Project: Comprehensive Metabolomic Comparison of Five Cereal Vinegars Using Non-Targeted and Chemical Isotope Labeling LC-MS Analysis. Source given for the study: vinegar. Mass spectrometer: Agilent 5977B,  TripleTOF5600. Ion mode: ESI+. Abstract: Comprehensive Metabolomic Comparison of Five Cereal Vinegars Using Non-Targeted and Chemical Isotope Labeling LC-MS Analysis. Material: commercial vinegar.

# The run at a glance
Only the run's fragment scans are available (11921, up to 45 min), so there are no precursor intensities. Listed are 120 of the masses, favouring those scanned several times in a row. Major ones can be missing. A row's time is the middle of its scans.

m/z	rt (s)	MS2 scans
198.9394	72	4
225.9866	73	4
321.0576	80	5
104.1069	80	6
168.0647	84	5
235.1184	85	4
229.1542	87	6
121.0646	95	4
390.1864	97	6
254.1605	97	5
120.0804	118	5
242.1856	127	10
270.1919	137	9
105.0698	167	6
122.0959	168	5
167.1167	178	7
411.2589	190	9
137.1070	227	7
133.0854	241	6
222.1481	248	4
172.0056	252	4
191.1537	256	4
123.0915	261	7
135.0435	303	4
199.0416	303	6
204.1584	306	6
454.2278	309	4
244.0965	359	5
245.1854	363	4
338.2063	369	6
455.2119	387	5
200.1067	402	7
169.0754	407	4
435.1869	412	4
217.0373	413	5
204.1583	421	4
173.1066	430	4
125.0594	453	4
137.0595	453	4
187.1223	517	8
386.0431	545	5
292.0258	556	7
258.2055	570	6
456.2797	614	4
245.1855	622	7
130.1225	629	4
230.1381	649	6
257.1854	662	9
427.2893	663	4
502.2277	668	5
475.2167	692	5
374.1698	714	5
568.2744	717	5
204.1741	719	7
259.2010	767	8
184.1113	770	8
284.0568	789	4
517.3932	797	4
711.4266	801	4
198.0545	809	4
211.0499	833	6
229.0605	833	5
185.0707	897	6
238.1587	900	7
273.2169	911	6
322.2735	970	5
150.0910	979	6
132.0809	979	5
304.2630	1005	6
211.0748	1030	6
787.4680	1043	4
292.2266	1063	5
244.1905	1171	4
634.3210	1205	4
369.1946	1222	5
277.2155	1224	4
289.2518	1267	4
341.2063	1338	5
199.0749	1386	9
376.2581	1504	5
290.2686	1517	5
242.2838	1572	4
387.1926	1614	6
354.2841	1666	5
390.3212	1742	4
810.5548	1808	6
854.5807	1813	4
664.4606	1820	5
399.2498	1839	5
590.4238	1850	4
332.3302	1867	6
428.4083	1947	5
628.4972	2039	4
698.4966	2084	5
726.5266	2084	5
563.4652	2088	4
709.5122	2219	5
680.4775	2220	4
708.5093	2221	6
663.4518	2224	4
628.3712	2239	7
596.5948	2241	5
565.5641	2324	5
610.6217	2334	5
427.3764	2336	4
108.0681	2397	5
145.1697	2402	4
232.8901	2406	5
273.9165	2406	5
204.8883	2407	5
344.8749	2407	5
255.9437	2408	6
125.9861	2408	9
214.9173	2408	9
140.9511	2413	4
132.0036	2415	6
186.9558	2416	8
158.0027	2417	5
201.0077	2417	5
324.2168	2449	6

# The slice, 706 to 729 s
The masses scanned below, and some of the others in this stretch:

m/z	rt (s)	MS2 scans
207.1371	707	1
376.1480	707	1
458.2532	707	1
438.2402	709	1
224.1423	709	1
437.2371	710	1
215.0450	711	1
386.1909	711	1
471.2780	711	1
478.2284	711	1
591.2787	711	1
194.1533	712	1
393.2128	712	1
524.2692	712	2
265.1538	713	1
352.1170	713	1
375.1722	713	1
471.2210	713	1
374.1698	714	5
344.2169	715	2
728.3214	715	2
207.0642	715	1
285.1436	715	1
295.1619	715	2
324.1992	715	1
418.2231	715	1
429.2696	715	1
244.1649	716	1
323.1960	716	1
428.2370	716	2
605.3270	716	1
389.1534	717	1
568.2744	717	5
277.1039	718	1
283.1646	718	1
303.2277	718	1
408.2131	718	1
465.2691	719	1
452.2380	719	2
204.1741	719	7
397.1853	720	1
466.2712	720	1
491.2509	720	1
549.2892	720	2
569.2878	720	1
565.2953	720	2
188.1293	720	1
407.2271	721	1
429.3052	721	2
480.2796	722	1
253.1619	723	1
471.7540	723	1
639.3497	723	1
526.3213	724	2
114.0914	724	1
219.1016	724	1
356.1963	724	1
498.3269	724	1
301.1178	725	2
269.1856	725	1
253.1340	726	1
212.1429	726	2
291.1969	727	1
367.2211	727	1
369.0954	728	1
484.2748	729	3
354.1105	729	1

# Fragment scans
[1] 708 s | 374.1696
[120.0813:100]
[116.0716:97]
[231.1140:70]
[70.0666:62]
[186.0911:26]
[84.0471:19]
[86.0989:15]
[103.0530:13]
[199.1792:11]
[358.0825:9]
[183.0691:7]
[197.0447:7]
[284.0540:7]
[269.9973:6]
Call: C19H24N3O5+; most likely C19H23N3O5 as [M+H]+. No structure assigned. This scan alone may not settle the call. Confidence 0.76.
Possible structures for C19H23N3O5 [M+H]+ (probability): 0.28 O=C1CCC(C(=O)NC(Cc2ccccc2)C(=O)N2CCCC2C(=O)O)N1 | 0.03 C=C(NC(C)=O)C(=O)NC(Cc1ccccc1)C(=O)N1CCCC1C(=O)O (in silico) | 0.69 something else
Peak formulas, by exact mass: 231.1140 C13H15N2O2+ | 197.0447 C9H9O5+ | 186.0911 C12H12NO+ | 120.0813 C8H10N+ | 116.0716 C5H10NO2+

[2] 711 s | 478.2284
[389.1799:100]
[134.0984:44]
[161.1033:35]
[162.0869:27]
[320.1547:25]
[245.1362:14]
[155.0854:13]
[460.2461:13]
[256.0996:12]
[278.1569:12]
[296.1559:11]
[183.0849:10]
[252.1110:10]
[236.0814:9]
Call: Small ions: 155.0854 C12H11+.

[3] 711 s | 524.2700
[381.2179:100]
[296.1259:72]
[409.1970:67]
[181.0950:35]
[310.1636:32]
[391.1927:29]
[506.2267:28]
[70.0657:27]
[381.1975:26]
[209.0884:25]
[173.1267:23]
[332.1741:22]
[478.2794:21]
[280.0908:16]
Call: Small ions: 70.0657 C4H8N+. Possible markers: 70.0657 (proline immonium).

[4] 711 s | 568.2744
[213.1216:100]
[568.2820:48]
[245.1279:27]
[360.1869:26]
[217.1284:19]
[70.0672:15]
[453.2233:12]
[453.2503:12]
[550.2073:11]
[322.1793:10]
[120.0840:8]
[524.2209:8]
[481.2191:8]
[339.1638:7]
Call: C29H38N5O7+; most likely C29H37N5O7 as [M+H]+. No structure assigned. Confidence 0.91.
Possible structures for C29H37N5O7 [M+H]+ (probability): 0.17 O=C1CCC(C(=O)N2CCCC2C(=O)NC(Cc2ccccc2)C(=O)N2CCCC2C(=O)N2CCCC2C(=O)O)N1 (in silico) | 0.83 something else
Peak formulas, by exact mass: 568.2820 C29H38N5O7+ (precursor) | 453.2503 C25H33N4O4+ | 360.1869 C14H26N5O6+ | 322.1793 C21H24NO2+ | 245.1279 C14H17N2O2+ | 217.1284 C8H17N4O3+ | 213.1216 C8H15N5O2+•

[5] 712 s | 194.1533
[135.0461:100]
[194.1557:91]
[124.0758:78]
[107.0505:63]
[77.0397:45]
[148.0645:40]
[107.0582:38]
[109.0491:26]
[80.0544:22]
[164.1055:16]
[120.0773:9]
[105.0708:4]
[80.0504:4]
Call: Small ions: 77.0397 C6H5+.

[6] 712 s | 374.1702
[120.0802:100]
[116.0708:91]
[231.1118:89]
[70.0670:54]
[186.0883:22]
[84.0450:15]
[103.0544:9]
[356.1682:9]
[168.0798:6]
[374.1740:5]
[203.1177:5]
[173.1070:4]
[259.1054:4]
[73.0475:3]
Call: Tentatively O=C1CCC(C(=O)NC(Cc2ccccc2)C(=O)N2CCCC2C(=O)O)N1 or a related isomer (C19H23N3O5, [M+H]+). Confidence 0.59.
Peak formulas, by exact mass: 374.1740 C19H24N3O5+ (precursor) | 231.1118 C13H15N2O2+ | 203.1177 C12H15N2O+ | 186.0883 C7H12N3O3+ | 168.0798 C12H10N+ | 120.0802 C8H10N+ | 116.0708 C5H10NO2+ | 103.0544 C8H7+ | 84.0450 C4H6NO+

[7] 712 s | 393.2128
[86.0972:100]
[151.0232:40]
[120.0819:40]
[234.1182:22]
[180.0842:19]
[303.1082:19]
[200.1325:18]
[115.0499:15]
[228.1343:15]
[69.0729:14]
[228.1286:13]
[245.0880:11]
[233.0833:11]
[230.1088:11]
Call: Small ions: 120.0819 C8H10N+, 115.0499 C4H7N2O2+, 86.0972 C5H12N+. Possible markers: 120.0819 (phenylalanine immonium), 86.0972 (leucine or isoleucine immonium).

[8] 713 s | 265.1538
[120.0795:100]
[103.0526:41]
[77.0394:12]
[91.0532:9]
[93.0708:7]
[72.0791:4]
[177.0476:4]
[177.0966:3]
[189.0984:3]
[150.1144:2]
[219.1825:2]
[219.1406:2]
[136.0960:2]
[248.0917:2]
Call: Tentative composition C14H21N2O3+. This spectrum alone may not be enough to confirm it.

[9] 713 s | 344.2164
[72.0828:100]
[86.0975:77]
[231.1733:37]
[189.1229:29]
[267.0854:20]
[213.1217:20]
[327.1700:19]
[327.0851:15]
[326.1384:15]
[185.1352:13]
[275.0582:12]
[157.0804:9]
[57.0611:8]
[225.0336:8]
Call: Tentative composition C16H30N3O5+. Another ion of the same compound would help confirm this.

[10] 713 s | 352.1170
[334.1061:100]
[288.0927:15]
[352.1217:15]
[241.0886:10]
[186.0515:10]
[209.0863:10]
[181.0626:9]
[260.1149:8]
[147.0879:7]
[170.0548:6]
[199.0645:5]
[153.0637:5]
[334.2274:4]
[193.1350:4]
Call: Tentative composition C20H18NO5+. Confidence 0.78.
Peak formulas, by exact mass: 352.1217 C20H18NO5+ (precursor) | 334.1061 C20H16NO4+ (loss of H2O) | 241.0886 C18H11N+• | 186.0515 C8H10O5+•

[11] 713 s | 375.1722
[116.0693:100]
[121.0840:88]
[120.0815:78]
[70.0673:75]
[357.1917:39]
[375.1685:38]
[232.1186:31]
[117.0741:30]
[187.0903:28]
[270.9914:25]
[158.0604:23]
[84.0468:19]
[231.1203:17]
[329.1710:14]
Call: Tentative composition C19H24N3O5+. What was isolated is the M+1 isotope of that ion.

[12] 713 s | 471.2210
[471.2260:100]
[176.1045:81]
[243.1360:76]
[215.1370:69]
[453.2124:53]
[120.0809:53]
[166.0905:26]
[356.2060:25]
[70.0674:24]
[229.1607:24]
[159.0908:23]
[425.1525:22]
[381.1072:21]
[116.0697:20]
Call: Candidate ion formulas, none certain: C25H29F2N4O3+ 0.09. Neutral losses: H2O to 453.2124. Small ions: 120.0809 C8H10N+, 116.0697 C5H10NO2+. Possible markers: 120.0809 (phenylalanine immonium).

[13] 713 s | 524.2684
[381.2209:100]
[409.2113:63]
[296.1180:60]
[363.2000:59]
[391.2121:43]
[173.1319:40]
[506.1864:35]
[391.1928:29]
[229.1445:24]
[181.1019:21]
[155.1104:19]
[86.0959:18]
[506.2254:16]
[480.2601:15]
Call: Small ions: 86.0959 C5H12N+. Possible markers: 86.0959 (leucine or isoleucine immonium).

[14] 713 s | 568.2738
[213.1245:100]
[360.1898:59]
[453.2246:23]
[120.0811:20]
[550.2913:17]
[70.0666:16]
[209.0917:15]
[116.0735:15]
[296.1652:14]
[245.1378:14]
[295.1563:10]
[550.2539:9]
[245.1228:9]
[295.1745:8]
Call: C29H38N5O7+; most likely C29H37N5O7 as [M+H]+. No structure assigned. This scan alone may not settle the call. Confidence 0.90.
Possible structures for C29H37N5O7 [M+H]+ (probability): 0.16 O=C1CCC(C(=O)N2CCCC2C(=O)NC(Cc2ccccc2)C(=O)N2CCCC2C(=O)N2CCCC2C(=O)O)N1 (in silico) | 0.84 something else
Peak formulas, by exact mass: 296.1652 C19H22NO2+ | 295.1745 C13H27O7+ | 245.1378 C12H21O5+ | 213.1245 C10H17N2O3+ | 209.0917 C10H13N2O3+ | 120.0811 C8H10N+

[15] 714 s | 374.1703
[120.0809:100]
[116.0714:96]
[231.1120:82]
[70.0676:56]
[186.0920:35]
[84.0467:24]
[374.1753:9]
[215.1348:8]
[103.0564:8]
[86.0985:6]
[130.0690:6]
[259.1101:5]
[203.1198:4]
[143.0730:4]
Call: Tentatively O=C1CCC(C(=O)NC(Cc2ccccc2)C(=O)N2CCCC2C(=O)O)N1 or a related isomer (C19H23N3O5, [M+H]+). Confidence 0.59.
Peak formulas, by exact mass: 374.1753 C19H24N3O5+ (precursor) | 231.1120 C13H15N2O2+ | 186.0920 C12H12NO+ | 120.0809 C8H10N+ | 116.0714 C5H10NO2+

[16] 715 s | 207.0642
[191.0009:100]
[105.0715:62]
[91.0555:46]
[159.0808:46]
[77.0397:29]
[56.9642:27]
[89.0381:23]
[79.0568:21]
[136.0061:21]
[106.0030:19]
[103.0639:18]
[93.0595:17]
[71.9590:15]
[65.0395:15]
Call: Tentative composition C11H11O4+. Much of the strong signal is not assigned to this ion.

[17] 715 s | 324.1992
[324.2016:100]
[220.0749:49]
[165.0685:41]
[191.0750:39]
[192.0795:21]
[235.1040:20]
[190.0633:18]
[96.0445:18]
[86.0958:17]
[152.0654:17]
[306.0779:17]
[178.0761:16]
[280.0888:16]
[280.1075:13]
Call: Ion formula C17H27N2O4+; adduct and structure open. What was isolated is the M+1 isotope of that ion.

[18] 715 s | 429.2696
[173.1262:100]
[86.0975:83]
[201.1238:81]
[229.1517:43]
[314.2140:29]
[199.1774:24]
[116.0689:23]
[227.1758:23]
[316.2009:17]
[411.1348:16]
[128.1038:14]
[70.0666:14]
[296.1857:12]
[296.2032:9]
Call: Tentative composition C20H37N4O6+. This scan alone may not settle the call.

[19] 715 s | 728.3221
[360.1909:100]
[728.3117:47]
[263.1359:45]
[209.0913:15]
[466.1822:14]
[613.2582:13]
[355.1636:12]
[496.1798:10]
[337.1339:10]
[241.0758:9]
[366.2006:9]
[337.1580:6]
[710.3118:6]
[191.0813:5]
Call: Tentative composition C34H46N7O11+. Another ion of the same compound would help confirm this. Confidence 0.83.
Peak formulas, by exact mass: 710.3118 C34H44N7O10+ (loss of H2O) | 613.2582 C29H37N6O9+ | 337.1580 C25H21O+ | 263.1359 C9H19N4O5+ | 241.0758 C17H9N2+ | 209.0913 C10H13N2O3+ | 191.0813 C10H11N2O2+

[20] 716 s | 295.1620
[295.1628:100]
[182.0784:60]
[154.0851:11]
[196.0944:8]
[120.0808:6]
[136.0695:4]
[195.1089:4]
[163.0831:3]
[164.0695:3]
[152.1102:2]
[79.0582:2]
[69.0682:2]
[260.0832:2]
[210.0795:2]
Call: C13H24N2NaO4+; most likely C13H24N2O4 as [M+Na]+. No structure assigned. Confidence 0.93. Likely class: Carboxylic acids and derivatives.
Peak formulas, by exact mass: 295.1628 C13H24N2NaO4+ (precursor) | 196.0944 C8H15NNaO3+ (loss of C5H9NO) | 182.0784 C7H13NNaO3+ | 164.0695 C7H11NNaO2+ | 154.0851 C6H13NNaO2+ | 120.0808 C8H10N+

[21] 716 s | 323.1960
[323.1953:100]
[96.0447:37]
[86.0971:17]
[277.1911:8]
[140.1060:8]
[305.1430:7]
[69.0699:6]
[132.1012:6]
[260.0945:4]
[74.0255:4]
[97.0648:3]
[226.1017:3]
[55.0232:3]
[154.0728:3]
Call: Ion formula C17H27N2O4+; adduct and structure open. Confidence 0.98. Likely class: Carboxylic acids and derivatives.
Peak formulas, by exact mass: 323.1953 C17H27N2O4+ (precursor) | 277.1911 C16H25N2O2+ (loss of CH2O2) | 140.1060 C8H14NO+ | 132.1012 C6H14NO2+ | 97.0648 C6H9O+ | 96.0447 C5H6NO+ | 86.0971 C5H12N+ | 69.0699 C5H9+

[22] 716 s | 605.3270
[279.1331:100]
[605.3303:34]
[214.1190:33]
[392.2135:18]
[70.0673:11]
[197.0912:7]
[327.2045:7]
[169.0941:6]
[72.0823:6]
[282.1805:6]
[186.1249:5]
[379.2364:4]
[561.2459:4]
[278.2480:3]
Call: C29H45N6O8+; most likely C29H44N6O8 as [M+H]+. No structure assigned. Confidence 0.97. Likely class: Polypeptides.
Peak formulas, by exact mass: 605.3303 C29H45N6O8+ (precursor) | 392.2135 C15H30N5O7+ | 282.1805 C14H24N3O3+ | 279.1331 C14H19N2O4+ | 214.1190 C9H16N3O3+ | 197.0912 C9H13N2O3+

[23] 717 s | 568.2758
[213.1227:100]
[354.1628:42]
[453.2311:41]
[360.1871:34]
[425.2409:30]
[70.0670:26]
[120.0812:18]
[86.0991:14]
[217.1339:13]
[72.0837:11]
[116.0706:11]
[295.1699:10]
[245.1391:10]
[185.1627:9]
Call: C29H38N5O7+; most likely C29H37N5O7 as [M+H]+. No structure assigned. This scan alone may not settle the call. Confidence 0.89.
Possible structures for C29H37N5O7 [M+H]+ (probability): 0.14 O=C1CCC(C(=O)N2CCCC2C(=O)NC(Cc2ccccc2)C(=O)N2CCCC2C(=O)N2CCCC2C(=O)O)N1 (in silico) | 0.86 something else
Peak formulas, by exact mass: 453.2311 C28H29N4O2+ | 360.1871 C14H26N5O6+ | 354.1628 C25H22O2+• | 295.1699 C20H23O2+ | 217.1339 C13H17N2O+ | 213.1227 C10H17N2O3+ | 120.0812 C8H10N+ | 116.0706 C5H10NO2+

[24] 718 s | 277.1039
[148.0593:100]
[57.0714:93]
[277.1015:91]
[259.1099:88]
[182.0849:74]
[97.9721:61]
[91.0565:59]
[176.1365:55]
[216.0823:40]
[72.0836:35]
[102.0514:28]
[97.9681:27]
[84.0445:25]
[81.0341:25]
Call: Small ions: 84.0445 C4H6NO+, 81.0341 C5H5O+. Possible markers: 84.0445 (glutamate or glutamine fragment).

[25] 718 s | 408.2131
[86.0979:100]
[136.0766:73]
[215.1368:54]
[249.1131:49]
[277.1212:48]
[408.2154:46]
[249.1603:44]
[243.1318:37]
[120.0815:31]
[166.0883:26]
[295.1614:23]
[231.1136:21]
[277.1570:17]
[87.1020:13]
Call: Tentative composition C20H30N3O6+. Confidence 0.57.
Possible structures for C20H29N3O6 [M+H]+ (probability): 0.38 Ile-Glu-Phe, CCC(C)C(N)C(=O)NC(CCC(=O)O)C(=O)NC(Cc1ccccc1)C(=O)O | 0.62 something else
Peak formulas, by exact mass: 408.2154 C20H30N3O6+ (precursor) | 277.1570 C18H19N3+• | 249.1603 C14H21N2O2+ | 249.1131 C14H17O4+ | 231.1136 C13H15N2O2+ | 136.0766 C8H10NO+ | 120.0815 C8H10N+

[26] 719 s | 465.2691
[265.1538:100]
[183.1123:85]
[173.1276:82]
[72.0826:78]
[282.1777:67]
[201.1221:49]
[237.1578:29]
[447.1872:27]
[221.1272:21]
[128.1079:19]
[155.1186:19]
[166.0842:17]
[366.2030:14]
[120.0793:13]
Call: Small ions: 155.1186 C8H15N2O+, 128.1079 C7H14NO+.

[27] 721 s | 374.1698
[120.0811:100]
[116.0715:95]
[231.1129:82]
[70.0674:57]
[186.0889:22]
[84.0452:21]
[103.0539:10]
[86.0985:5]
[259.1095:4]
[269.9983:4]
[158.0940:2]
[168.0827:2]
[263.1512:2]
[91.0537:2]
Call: Tentatively O=C1CCC(C(=O)NC(Cc2ccccc2)C(=O)N2CCCC2C(=O)O)N1 or a related isomer (C19H23N3O5, [M+H]+). Confidence 0.60.
Peak formulas, by exact mass: 259.1095 C14H15N2O3+ | 231.1129 C13H15N2O2+ | 120.0811 C8H10N+ | 116.0715 C5H10NO2+ | 103.0539 C8H7+ | 84.0452 C4H6NO+

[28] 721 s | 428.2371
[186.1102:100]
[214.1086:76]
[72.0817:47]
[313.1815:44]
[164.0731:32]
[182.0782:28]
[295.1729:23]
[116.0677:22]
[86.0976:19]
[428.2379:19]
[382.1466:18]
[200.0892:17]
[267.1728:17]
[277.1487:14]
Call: Tentative composition C20H34N3O7+.

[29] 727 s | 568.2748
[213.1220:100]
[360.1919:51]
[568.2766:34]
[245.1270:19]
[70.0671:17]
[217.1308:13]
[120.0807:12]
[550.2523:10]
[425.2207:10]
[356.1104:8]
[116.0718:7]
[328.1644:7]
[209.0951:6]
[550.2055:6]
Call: C29H38N5O7+; most likely C29H37N5O7 as [M+H]+. No structure assigned. Confidence 0.94.
Possible structures for C29H37N5O7 [M+H]+ (probability): 0.17 O=C1CCC(C(=O)N2CCCC2C(=O)NC(Cc2ccccc2)C(=O)N2CCCC2C(=O)N2CCCC2C(=O)O)N1 (in silico) | 0.83 something else
Peak formulas, by exact mass: 568.2766 C29H38N5O7+ (precursor) | 360.1919 C19H26N3O4+ | 328.1644 C18H22N3O3+ | 213.1220 C8H15N5O2+• | 120.0807 C8H10N+ | 116.0718 C5H10NO2+

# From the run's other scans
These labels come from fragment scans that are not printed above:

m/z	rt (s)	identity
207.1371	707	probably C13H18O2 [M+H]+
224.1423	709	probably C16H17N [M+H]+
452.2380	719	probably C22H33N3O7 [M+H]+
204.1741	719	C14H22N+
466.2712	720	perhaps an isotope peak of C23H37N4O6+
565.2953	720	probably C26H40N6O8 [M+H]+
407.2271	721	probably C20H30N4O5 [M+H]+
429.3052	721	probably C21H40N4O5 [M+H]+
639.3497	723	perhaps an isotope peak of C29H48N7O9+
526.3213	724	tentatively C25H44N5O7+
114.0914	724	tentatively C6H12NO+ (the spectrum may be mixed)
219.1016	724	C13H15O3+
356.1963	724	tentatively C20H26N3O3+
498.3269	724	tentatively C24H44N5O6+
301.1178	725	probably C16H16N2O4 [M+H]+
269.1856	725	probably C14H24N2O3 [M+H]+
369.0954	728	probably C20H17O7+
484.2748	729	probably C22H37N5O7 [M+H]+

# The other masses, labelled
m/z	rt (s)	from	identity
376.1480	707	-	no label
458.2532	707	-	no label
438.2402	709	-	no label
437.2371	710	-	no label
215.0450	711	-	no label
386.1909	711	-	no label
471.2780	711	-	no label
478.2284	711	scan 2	no label
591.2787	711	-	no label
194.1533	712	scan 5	no label
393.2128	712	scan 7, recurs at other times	no label (perhaps background, or a peak's tail)
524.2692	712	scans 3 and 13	no label
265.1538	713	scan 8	tentatively C14H21N2O3+
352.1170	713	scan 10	tentatively C20H18NO5+
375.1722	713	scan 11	perhaps an isotope peak of C19H24N3O5+
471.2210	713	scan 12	no label
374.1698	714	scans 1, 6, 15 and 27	tentatively O=C1CCC(C(=O)NC(Cc2ccccc2)C(=O)N2CCCC2C(=O)O)N1 or an isomer, C19H23N3O5 [M+H]+
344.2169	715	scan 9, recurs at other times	tentatively C16H30N3O5+ (perhaps background, or a peak's tail)
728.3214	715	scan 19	tentatively C34H46N7O11+
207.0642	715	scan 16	tentatively C11H11O4+ (the spectrum may be mixed)
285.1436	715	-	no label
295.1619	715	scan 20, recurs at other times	probably C13H24N2O4 [M+Na]+ (perhaps background, or a peak's tail)
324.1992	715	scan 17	perhaps an isotope peak of C17H27N2O4+
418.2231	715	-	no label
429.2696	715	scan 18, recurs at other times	tentatively C20H37N4O6+ (perhaps background, or a peak's tail)
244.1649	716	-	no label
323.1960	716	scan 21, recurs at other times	C17H27N2O4+ (perhaps background, or a peak's tail)
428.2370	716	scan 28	tentatively C20H34N3O7+
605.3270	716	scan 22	probably C29H44N6O8 [M+H]+
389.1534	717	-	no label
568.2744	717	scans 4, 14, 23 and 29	probably C29H37N5O7 [M+H]+
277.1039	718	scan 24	no label
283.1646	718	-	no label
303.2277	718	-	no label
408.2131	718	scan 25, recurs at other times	tentatively C20H30N3O6+ (perhaps background, or a peak's tail)
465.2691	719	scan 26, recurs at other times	no label (perhaps background, or a peak's tail)
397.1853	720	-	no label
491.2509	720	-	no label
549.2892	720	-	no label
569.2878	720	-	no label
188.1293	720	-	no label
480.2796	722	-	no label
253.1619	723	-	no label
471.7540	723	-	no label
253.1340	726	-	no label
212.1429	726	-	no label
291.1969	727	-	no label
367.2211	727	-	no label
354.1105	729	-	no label